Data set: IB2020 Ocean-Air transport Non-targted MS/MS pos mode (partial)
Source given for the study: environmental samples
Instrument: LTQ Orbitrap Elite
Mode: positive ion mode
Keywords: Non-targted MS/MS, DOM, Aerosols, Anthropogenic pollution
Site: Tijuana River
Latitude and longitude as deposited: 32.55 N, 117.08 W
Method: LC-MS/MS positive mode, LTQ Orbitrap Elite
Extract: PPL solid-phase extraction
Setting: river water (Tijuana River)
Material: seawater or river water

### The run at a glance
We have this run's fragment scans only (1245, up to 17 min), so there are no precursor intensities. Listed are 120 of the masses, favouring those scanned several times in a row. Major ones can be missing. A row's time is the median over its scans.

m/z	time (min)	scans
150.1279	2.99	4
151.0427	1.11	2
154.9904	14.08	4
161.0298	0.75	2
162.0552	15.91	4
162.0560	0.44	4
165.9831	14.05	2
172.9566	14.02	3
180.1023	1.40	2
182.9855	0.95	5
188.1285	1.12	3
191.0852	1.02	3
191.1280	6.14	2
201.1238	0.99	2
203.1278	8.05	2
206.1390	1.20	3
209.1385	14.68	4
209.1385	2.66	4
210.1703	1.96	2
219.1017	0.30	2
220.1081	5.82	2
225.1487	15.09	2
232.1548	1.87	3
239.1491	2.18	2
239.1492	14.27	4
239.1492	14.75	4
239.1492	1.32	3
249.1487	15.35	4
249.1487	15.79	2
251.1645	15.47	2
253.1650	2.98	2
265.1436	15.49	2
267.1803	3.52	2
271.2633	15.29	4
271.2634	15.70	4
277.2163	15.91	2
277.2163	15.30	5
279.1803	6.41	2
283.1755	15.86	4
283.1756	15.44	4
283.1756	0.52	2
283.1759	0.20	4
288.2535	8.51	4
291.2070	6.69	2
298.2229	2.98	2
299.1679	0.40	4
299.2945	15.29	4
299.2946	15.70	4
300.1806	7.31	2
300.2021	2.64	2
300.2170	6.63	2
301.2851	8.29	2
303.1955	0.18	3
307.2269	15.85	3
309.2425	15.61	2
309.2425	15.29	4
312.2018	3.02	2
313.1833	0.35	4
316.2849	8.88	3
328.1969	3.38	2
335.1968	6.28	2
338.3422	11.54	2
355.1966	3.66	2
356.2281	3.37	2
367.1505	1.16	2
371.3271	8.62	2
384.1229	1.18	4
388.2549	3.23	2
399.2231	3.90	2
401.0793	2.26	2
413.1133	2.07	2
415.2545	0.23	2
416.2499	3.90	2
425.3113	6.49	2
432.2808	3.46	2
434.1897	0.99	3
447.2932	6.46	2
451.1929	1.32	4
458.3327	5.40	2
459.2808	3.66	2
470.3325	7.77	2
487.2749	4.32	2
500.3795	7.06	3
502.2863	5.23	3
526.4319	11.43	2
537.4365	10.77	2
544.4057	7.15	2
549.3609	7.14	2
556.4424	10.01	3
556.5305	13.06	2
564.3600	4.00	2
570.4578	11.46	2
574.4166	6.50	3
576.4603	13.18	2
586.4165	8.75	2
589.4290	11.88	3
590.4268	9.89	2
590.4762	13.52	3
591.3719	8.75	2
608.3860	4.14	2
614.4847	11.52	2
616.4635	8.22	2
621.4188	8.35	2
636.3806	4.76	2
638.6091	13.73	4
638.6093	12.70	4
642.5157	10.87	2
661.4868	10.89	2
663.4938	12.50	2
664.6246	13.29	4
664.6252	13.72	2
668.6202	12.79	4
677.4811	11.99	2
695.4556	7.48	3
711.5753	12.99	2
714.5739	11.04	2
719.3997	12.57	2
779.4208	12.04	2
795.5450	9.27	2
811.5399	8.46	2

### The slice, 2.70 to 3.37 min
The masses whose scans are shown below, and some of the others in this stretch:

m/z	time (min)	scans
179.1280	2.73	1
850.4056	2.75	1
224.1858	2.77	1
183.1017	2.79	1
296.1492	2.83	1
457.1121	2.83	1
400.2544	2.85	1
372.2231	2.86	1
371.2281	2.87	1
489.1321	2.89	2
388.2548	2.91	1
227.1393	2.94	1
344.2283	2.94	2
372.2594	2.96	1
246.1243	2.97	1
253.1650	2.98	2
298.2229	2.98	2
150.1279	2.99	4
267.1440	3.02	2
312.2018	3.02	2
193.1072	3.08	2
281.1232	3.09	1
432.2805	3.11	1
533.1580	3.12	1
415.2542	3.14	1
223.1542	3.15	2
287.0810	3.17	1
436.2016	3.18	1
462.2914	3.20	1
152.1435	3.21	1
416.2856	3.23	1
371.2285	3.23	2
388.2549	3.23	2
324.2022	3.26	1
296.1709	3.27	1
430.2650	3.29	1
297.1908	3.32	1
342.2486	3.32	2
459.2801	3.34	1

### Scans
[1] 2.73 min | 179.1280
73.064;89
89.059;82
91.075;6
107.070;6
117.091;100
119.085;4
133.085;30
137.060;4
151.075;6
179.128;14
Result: C8H19O4+; most likely C8H18O4 as [M+H]+. No structure assigned.
Chance of each structure for C8H18O4 [M+H]+: 2-[2-(2-Ethoxyethoxy)ethoxy]ethanol, CCOCCOCCOCCO, p=0.28 | none of these, p=0.72
Peak formulas, by exact mass: 73.064: C4H9O+ | 89.059: C4H9O2+ (loss of C4H10O2) | 91.075: C4H11O2+ (loss of C4H8O2) | 107.070: C4H11O3+ (loss of C4H8O) | 117.091: C6H13O2+ (loss of C2H6O2) | 133.085: C6H13O3+ (loss of C2H6O) | 179.128: C8H19O4+ precursor

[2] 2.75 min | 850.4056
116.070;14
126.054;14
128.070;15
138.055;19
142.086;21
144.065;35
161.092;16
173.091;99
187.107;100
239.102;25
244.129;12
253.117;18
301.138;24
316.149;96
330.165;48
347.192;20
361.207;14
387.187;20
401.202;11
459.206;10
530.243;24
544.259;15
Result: C35H60N7O17+; most likely C35H59N7O17 as [M+H]+. No structure assigned.
Peak formulas, by exact mass: 116.070: C5H10NO2+ | 126.054: C6H8NO2+ | 128.070: C6H10NO2+ | 138.055: C7H8NO2+ | 142.086: C7H12NO2+ | 144.065: C6H10NO3+ | 161.092: C6H13N2O3+ | 173.091: C7H13N2O3+ | 187.107: C8H15N2O3+ | 239.102: C11H15N2O4+ | 253.117: C12H17N2O4+ | 301.138: C13H21N2O6+ | 316.149: C13H22N3O6+ | 347.192: C14H27N4O6+ | 361.207: C15H29N4O6+ | 387.187: C16H27N4O7+

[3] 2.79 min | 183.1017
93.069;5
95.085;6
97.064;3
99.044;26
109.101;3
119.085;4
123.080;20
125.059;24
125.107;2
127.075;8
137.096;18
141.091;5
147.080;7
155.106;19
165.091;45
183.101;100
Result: Ion formula C10H15O3+; adduct and structure open.
Peak formulas, by exact mass: 93.069: C7H9+ (loss of C3H6O3) | 95.085: C7H11+ (loss of C3H4O3) | 97.064: C6H9O+ (loss of C4H6O2) | 99.044: C5H7O2+ (loss of C5H8O) | 109.101: C8H13+ (loss of C2H2O3) | 119.085: C9H11+ (loss of CH2O2 + H2O) | 123.080: C8H11O+ (loss of C2H4O2) | 125.059: C7H9O2+ (loss of C3H6O) | 127.075: C7H11O2+ (loss of C3H4O) | 137.096: C9H13O+ (loss of CH2O2) | 141.091: C8H13O2+ (loss of C2H2O) | 147.080: C10H11O+ (loss of 2 H2O) | 155.106: C9H15O2+ (loss of CO) | 165.091: C10H13O2+ (loss of H2O) | 183.101: C10H15O3+ precursor

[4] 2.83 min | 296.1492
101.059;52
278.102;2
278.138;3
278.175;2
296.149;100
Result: Tentative composition C15H22NO5+.
Peak formulas, by exact mass: 101.059: C5H9O2+ | 278.138: C15H20NO4+ (loss of H2O) | 296.149: C15H22NO5+ precursor

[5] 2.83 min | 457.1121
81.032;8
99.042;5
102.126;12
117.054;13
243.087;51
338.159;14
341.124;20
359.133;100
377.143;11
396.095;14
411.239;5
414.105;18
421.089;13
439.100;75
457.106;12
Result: Formula C17H21N4O9P, ion [M+H]+. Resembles flavin mononucleotide (Cc1cc2nc3c(=O)[nH]c(=O)nc-3n(CC(O)C(O)C(O)COP(=O)(O)O)c2cc1C) but not peak for peak; possibly an isomer.
Peak formulas, by exact mass: 117.054: C5H9O3+ | 243.087: C12H11N4O2+ | 341.124: C15H22N2O5P+ | 359.133: C17H19N4O5+ (loss of H3PO4) | 377.143: C17H21N4O6+ (loss of HPO3) | 396.095: C16H19N3O7P+ (loss of CH3NO2) | 414.105: C16H21N3O8P+ (loss of HNCO) | 421.089: C17H18N4O7P+ (loss of 2 H2O) | 439.100: C17H20N4O8P+ (loss of H2O) | 457.106: C17H22N4O9P+ precursor

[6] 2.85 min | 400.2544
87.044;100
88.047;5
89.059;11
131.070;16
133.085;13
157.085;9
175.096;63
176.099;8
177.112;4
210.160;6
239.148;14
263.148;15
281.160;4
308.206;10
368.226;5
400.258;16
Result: C17H38NO9+; most likely C17H34O9 as [M+NH4]+. No structure assigned.
Peak formulas, by exact mass: 87.044: C4H7O2+ | 89.059: C4H9O2+ | 131.070: C6H11O3+ | 133.085: C6H13O3+ | 157.085: C8H13O3+ | 175.096: C8H15O4+ | 177.112: C8H17O4+ | 239.148: C10H23O6+ | 308.206: C14H30NO6+ (loss of C3H8O3) | 368.226: C16H34NO8+ (loss of CH4O)

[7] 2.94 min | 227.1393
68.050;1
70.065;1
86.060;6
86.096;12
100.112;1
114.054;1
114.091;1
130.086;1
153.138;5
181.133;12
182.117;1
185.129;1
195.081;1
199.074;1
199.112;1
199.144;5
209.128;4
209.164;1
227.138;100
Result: C11H19N2O3+; most likely C11H18N2O3 as [M+H]+. No structure assigned. Class: Carboxylic acids and derivatives.
Chance of each structure for C11H18N2O3 [M+H]+: CC(C)CC1NC(=O)C2C(O)CCN2C1=O, p=0.27 | cyclo(L-Leu-L-4-Hyp), CC(C)CC1NC(=O)C2CC(O)CN2C1=O, p=0.12 | cyclo(2-Hydroxy-Pro-Leu), CC(C)CC1NC(=O)C2(O)CCCN2C1=O, p=0.09 | CCC(C)C1NC(=O)C2C(O)CCN2C1=O, p=0.06 | CC(C)CC1N=C(O)C2CCC(O)N2C1=O, p=0.06 | none of these, p=0.40
Peak formulas, by exact mass: 68.050: C4H6N+ | 70.065: C4H8N+ | 86.060: C4H8NO+ | 86.096: C5H12N+ | 100.112: C6H14N+ | 114.054: C5H8NO2+ | 114.091: C6H12NO+ | 130.086: C6H12NO2+ (loss of C5H7NO) | 153.138: C9H17N2+ (loss of C2H2O3) | 181.133: C10H17N2O+ (loss of CH2O2) | 182.117: C10H16NO2+ (loss of CH3NO) | 199.144: C10H19N2O2+ (loss of CO) | 209.128: C11H17N2O2+ (loss of H2O) | 227.138: C11H19N2O3+ precursor

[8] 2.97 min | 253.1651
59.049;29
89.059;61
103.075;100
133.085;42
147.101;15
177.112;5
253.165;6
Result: Putatively 2,5,8,11,14-Pentaoxahexadecan-16-ol (C11H24O6, [M+H]+): COCCOCCOCCOCCOCCO.
Peak formulas, by exact mass: 59.049: C3H7O+ | 89.059: C4H9O2+ | 103.075: C5H11O2+ from *CCOCCOC | 133.085: C6H13O3+ | 147.101: C7H15O3+ from *CCOCCOCCOC | 177.112: C8H17O4+ (loss of C3H8O2) | 253.165: C11H25O6+ precursor

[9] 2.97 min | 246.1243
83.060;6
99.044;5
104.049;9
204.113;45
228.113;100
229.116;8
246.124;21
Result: C13H15N3O2, seen as [M+H]+. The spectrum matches 4-Acetamidoantipyrine, C(C)(=O)Nc1c(C)n(C)n(-c2ccccc2)c1=O (MSI level 2).
Peak formulas, by exact mass: 83.060: C4H7N2+ | 104.049: C7H6N+ | 204.113: C11H14N3O+ (loss of C2H2O) | 228.113: C13H14N3O+ (loss of H2O) | 246.124: C13H16N3O2+ precursor

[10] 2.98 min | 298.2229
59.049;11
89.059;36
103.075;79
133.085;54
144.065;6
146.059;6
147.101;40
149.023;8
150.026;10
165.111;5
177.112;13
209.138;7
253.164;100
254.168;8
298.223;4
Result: Tentative composition C13H32NO6+.
Peak formulas, by exact mass: 59.049: C3H7O+ | 89.059: C4H9O2+ | 103.075: C5H11O2+ | 133.085: C6H13O3+ | 147.101: C7H15O3+ | 165.111: C7H17O4+ | 209.138: C9H21O5+ (loss of C4H11NO) | 253.164: C11H25O6+ (loss of C2H7N) | 298.223: C13H32NO6+ precursor

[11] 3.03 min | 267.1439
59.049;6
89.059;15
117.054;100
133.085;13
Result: Ion formula C11H23O7+; adduct and structure open.
Peak formulas, by exact mass: 59.049: C3H7O+ | 89.059: C4H9O2+ | 117.054: C5H9O3+ | 133.085: C6H13O3+

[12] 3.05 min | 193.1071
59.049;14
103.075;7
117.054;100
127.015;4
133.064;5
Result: C8H17O5+; most likely C8H16O5 as [M+H]+. No structure assigned.
Chance of each structure for C8H16O5 [M+H]+: 2-(2-methoxyethoxy)ethyl 2-methoxyacetate, COCCOCCOC(=O)COC, p=0.08 | 2-(2-methoxyethoxy)ethyl 2-hydroxypropanoate, COCCOCCOC(=O)C(C)O, p=0.04 | none of these, p=0.88
Peak formulas, by exact mass: 59.049: C3H7O+ | 103.075: C5H11O2+ (loss of C3H6O3) | 117.054: C5H9O3+ (loss of C3H8O2)

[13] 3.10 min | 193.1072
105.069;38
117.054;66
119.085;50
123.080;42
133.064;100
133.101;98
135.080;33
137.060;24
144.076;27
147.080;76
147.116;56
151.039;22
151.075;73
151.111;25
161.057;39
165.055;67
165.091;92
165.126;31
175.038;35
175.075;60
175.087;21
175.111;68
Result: Ion formula C8H17O5+; adduct and structure open. A better scan would help confirm this.

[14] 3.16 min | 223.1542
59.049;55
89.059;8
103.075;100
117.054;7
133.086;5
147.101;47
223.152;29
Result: C10H23O5+; most likely C10H22O5 as [M+H]+. No structure assigned.
Chance of each structure for C10H22O5 [M+H]+: Tetraglyme, COCCOCCOCCOCCOC, p=0.19 | 1-[2-[2-(2-methoxyethoxy)ethoxy]ethoxy]propan-2-ol, COCCOCCOCCOCC(C)O, p=0.08 | none of these, p=0.73
Peak formulas, by exact mass: 59.049: C3H7O+ | 89.059: C4H9O2+ | 103.075: C5H11O2+ | 117.054: C5H9O3+ | 133.086: C6H13O3+ (loss of C4H10O2) | 147.101: C7H15O3+ (loss of C3H8O2) | 223.152: C10H23O5+ precursor

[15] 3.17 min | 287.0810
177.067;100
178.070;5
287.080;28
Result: [M+H]+ of C9H20O6P2, probably CCC1(COP(C)(=O)OC)COP(C)(=O)OC1.
Chance of each structure for C9H20O6P2 [M+H]+: CCC1(COP(C)(=O)OC)COP(C)(=O)OC1, p=0.77 | none of these, p=0.23
Peak formulas, by exact mass: 177.067: C7H14O3P+ from *CC1(CC)COP(C)(=O)OC1 | 287.080: C9H21O6P2+ precursor

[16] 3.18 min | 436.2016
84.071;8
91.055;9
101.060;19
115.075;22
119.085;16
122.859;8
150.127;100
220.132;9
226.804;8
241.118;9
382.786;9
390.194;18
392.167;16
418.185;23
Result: Losses from the precursor: CH2O2 to 390.194. Low-mass fragments fit 150.127 C10H16N+, 119.085 C9H11+, 115.075 C6H11O2+. Tentative formulas, best first: C19H36NO6P2+, score 0.11. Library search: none.

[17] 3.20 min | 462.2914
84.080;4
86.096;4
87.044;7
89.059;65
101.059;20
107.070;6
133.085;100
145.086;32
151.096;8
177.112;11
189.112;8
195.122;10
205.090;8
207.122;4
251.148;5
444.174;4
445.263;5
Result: C19H44NO11+; most likely C19H40O11 as [M+NH4]+. No structure assigned.
Chance of each structure for C19H40O11 [M+NH4]+: OCCOCCOCCOCCOCC(O)COCCOCCOCCOCCO (in silico), p=0.06 | OCCOCCOCCOCCOCCOCC(O)COCCOCCOCCO (in silico), p=0.05 | none of these, p=0.89
Peak formulas, by exact mass: 87.044: C4H7O2+ | 89.059: C4H9O2+ | 101.059: C5H9O2+ | 107.070: C4H11O3+ | 133.085: C6H13O3+ | 145.086: C7H13O3+ | 151.096: C6H15O4+ | 177.112: C8H17O4+ | 189.112: C9H17O4+ | 195.122: C8H19O5+ | 207.122: C9H19O5+ | 251.148: C11H23O6+ | 445.263: C19H41O11+ (loss of NH3)

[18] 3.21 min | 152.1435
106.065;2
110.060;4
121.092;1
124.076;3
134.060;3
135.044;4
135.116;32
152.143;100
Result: Tentative composition C10H18N+. The call may need more than this one scan.
Peak formulas, by exact mass: 135.116: C10H15+ (loss of NH3) | 152.143: C10H18N+ precursor

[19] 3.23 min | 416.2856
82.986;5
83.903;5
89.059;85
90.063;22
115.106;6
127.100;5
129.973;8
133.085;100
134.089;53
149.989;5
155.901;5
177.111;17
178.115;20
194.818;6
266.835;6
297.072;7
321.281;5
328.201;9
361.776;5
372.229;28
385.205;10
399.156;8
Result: C18H42NO9+; most likely C18H38O9 as [M+NH4]+. No structure assigned. Class: Organooxygen compounds.
Chance of each structure for C18H38O9 [M+NH4]+: 3,6,9,12,15,18,21,24-octaoxahexacosan-1-ol, CCOCCOCCOCCOCCOCCOCCOCCOCCO, p=0.48 | OCCOCCOCCOCCCCOCCOCCOCCOCCO, p=0.06 | none of these, p=0.46
Peak formulas, by exact mass: 89.059: C4H9O2+ | 133.085: C6H13O3+ | 177.111: C8H17O4+

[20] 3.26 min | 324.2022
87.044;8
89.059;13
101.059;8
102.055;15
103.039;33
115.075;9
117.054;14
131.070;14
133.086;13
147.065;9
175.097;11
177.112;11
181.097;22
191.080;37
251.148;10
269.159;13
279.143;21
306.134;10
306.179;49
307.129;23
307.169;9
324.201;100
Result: Tentative composition C14H30NO7+. Another ion of the same compound would help confirm this.
Peak formulas, by exact mass: 87.044: C4H7O2+ | 89.059: C4H9O2+ | 101.059: C5H9O2+ | 102.055: C4H8NO2+ | 103.039: C4H7O3+ | 115.075: C6H11O2+ | 117.054: C5H9O3+ | 131.070: C6H11O3+ | 133.086: C6H13O3+ | 147.065: C6H11O4+ | 177.112: C8H17O4+ | 251.148: C11H23O6+ (loss of C3H7NO) | 269.159: C11H25O7+ (loss of C3H5N) | 279.143: C12H23O7+ (loss of C2H7N) | 324.201: C14H30NO7+ precursor

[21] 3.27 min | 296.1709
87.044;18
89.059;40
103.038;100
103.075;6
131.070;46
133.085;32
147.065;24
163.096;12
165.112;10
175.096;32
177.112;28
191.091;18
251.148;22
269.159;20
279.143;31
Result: [M+NH4]+ of C12H22O7; best candidate, uncertain: 1,4,7,10,13,16-hexaoxacyclooctadecan-2-one, O=C1COCCOCCOCCOCCOCCO1.
Chance of each structure for C12H22O7 [M+NH4]+: 1,4,7,10,13,16-hexaoxacyclooctadecan-2-one, O=C1COCCOCCOCCOCCOCCO1, p=0.65 | none of these, p=0.35
Peak formulas, by exact mass: 87.044: C4H7O2+ | 89.059: C4H9O2+ | 103.038: C4H7O3+ | 103.075: C5H11O2+ | 131.070: C6H11O3+ | 133.085: C6H13O3+ | 147.065: C6H11O4+ | 163.096: C7H15O4+ | 165.112: C7H17O4+ | 175.096: C8H15O4+ | 177.112: C8H17O4+ | 191.091: C8H15O5+ | 251.148: C11H23O6+ (loss of CH3NO) | 269.159: C11H25O7+ (loss of HCN) | 279.143: C12H23O7+ (loss of NH3)

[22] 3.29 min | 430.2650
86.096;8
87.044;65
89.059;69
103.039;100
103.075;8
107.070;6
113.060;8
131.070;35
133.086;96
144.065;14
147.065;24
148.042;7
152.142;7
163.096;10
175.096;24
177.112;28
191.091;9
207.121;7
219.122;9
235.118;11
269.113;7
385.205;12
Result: [M+NH4]+ of C18H36O10; best candidate, uncertain: CCOC(=O)COCCOCCOCCOCCOCCOCCOCCO.
Chance of each structure for C18H36O10 [M+NH4]+: CCOC(=O)COCCOCCOCCOCCOCCOCCOCCO, p=0.67 | COC(=O)CCOCCOCCOCCOCCOCCOCCOCCO, p=0.05 | none of these, p=0.28
Peak formulas, by exact mass: 87.044: C4H7O2+ | 89.059: C4H9O2+ | 103.039: C4H7O3+ | 103.075: C5H11O2+ | 107.070: C4H11O3+ | 113.060: C6H9O2+ | 131.070: C6H11O3+ | 133.086: C6H13O3+ | 147.065: C6H11O4+ | 152.142: C10H18N+ | 163.096: C7H15O4+ | 175.096: C8H15O4+ | 177.112: C8H17O4+ | 191.091: C8H15O5+ | 207.121: C9H19O5+ | 219.122: C10H19O5+ | 385.205: C16H33O10+ (loss of C2H7N)

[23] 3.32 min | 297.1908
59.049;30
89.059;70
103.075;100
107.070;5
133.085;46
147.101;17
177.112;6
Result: Ion formula C13H29O7+; adduct and structure open. Class: Organooxygen compounds.
Peak formulas, by exact mass: 59.049: C3H7O+ | 89.059: C4H9O2+ | 103.075: C5H11O2+ | 107.070: C4H11O3+ | 133.085: C6H13O3+ | 147.101: C7H15O3+ | 177.112: C8H17O4+

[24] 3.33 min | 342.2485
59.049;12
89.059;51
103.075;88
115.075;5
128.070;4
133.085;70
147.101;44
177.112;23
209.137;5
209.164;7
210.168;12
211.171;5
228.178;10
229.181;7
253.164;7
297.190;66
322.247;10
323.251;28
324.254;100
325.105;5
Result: C15H36NO7+; most likely C15H32O7 as [M+NH4]+. No structure assigned.
Peak formulas, by exact mass: 59.049: C3H7O+ | 89.059: C4H9O2+ | 103.075: C5H11O2+ | 115.075: C6H11O2+ | 133.085: C6H13O3+ | 147.101: C7H15O3+ | 177.112: C8H17O4+ | 209.137: C9H21O5+ | 253.164: C11H25O6+ (loss of C4H11NO) | 297.190: C13H29O7+ (loss of C2H7N)

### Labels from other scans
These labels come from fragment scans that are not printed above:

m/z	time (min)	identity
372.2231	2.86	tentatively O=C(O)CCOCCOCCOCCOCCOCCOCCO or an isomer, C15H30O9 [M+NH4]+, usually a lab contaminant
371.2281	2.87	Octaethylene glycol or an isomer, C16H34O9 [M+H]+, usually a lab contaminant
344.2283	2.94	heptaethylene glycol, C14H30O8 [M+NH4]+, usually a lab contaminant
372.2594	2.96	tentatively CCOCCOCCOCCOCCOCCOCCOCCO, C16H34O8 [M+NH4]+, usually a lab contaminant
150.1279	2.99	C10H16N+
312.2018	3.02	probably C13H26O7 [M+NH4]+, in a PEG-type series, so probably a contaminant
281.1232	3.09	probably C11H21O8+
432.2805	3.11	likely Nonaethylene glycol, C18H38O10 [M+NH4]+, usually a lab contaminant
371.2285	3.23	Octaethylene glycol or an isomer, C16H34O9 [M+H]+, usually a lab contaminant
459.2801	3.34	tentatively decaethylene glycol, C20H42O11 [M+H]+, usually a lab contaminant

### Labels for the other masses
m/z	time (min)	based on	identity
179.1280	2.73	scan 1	probably C8H18O4 [M+H]+
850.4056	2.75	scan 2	probably C35H59N7O17 [M+H]+
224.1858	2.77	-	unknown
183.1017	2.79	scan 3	C10H15O3+
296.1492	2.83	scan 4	tentatively C15H22NO5+
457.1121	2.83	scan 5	tentatively flavin mononucleotide or an isomer, C17H21N4O9P [M+H]+
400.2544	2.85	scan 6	probably C17H34O9 [M+NH4]+, in a PEG-type series, so probably a contaminant
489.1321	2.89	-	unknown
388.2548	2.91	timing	probably [M+NH4]+ of the molecule that gives 371.2281 (Octaethylene glycol or an isomer), usually a lab contaminant
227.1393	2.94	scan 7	probably C11H18N2O3 [M+H]+
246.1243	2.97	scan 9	putatively 4-Acetamidoantipyrine, C13H15N3O2 [M+H]+
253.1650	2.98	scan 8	putatively 2,5,8,11,14-Pentaoxahexadecan-16-ol, C11H24O6 [M+H]+, usually a lab contaminant
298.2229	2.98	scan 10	tentatively C13H32NO6+
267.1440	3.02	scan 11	C11H23O7+, in a PEG-type series, so probably a contaminant
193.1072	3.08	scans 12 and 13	probably C8H16O5 [M+H]+
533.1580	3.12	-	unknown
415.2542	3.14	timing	probably [M+H]+ of the molecule that gives 432.2805 (likely Nonaethylene glycol), usually a lab contaminant
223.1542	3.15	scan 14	probably C10H22O5 [M+H]+
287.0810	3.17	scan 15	likely CCC1(COP(C)(=O)OC)COP(C)(=O)OC1, C9H20O6P2 [M+H]+, usually a lab contaminant
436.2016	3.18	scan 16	unknown
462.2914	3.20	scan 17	probably C19H40O11 [M+NH4]+
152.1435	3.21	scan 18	tentatively C10H18N+
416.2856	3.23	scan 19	probably C18H38O9 [M+NH4]+, in a PEG-type series, so probably a contaminant
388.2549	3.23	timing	probably [M+NH4]+ of the molecule that gives 371.2285 (Octaethylene glycol or an isomer), usually a lab contaminant
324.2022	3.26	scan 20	tentatively C14H30NO7+
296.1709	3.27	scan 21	tentatively 1,4,7,10,13,16-hexaoxacyclooctadecan-2-one, C12H22O7 [M+NH4]+, usually a lab contaminant
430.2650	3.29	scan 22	tentatively CCOC(=O)COCCOCCOCCOCCOCCOCCOCCO, C18H36O10 [M+NH4]+, usually a lab contaminant
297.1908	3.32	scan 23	C13H29O7+
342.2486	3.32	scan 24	probably C15H32O7 [M+NH4]+

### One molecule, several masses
- At 2.87 min, 2 masses probably come from one molecule, Octaethylene glycol or an isomer (C16H34O9), usually a lab contaminant: 371.2281 [M+H]+ and 388.2548 [M+NH4]+.
- At 3.11 min, 2 masses probably come from one molecule, likely Nonaethylene glycol (C18H38O10), usually a lab contaminant: 432.2805 [M+NH4]+ and 415.2542 [M+H]+.
- At 3.23 min, 2 masses probably come from one molecule, Octaethylene glycol or an isomer (C16H34O9), usually a lab contaminant: 371.2285 [M+H]+ and 388.2549 [M+NH4]+.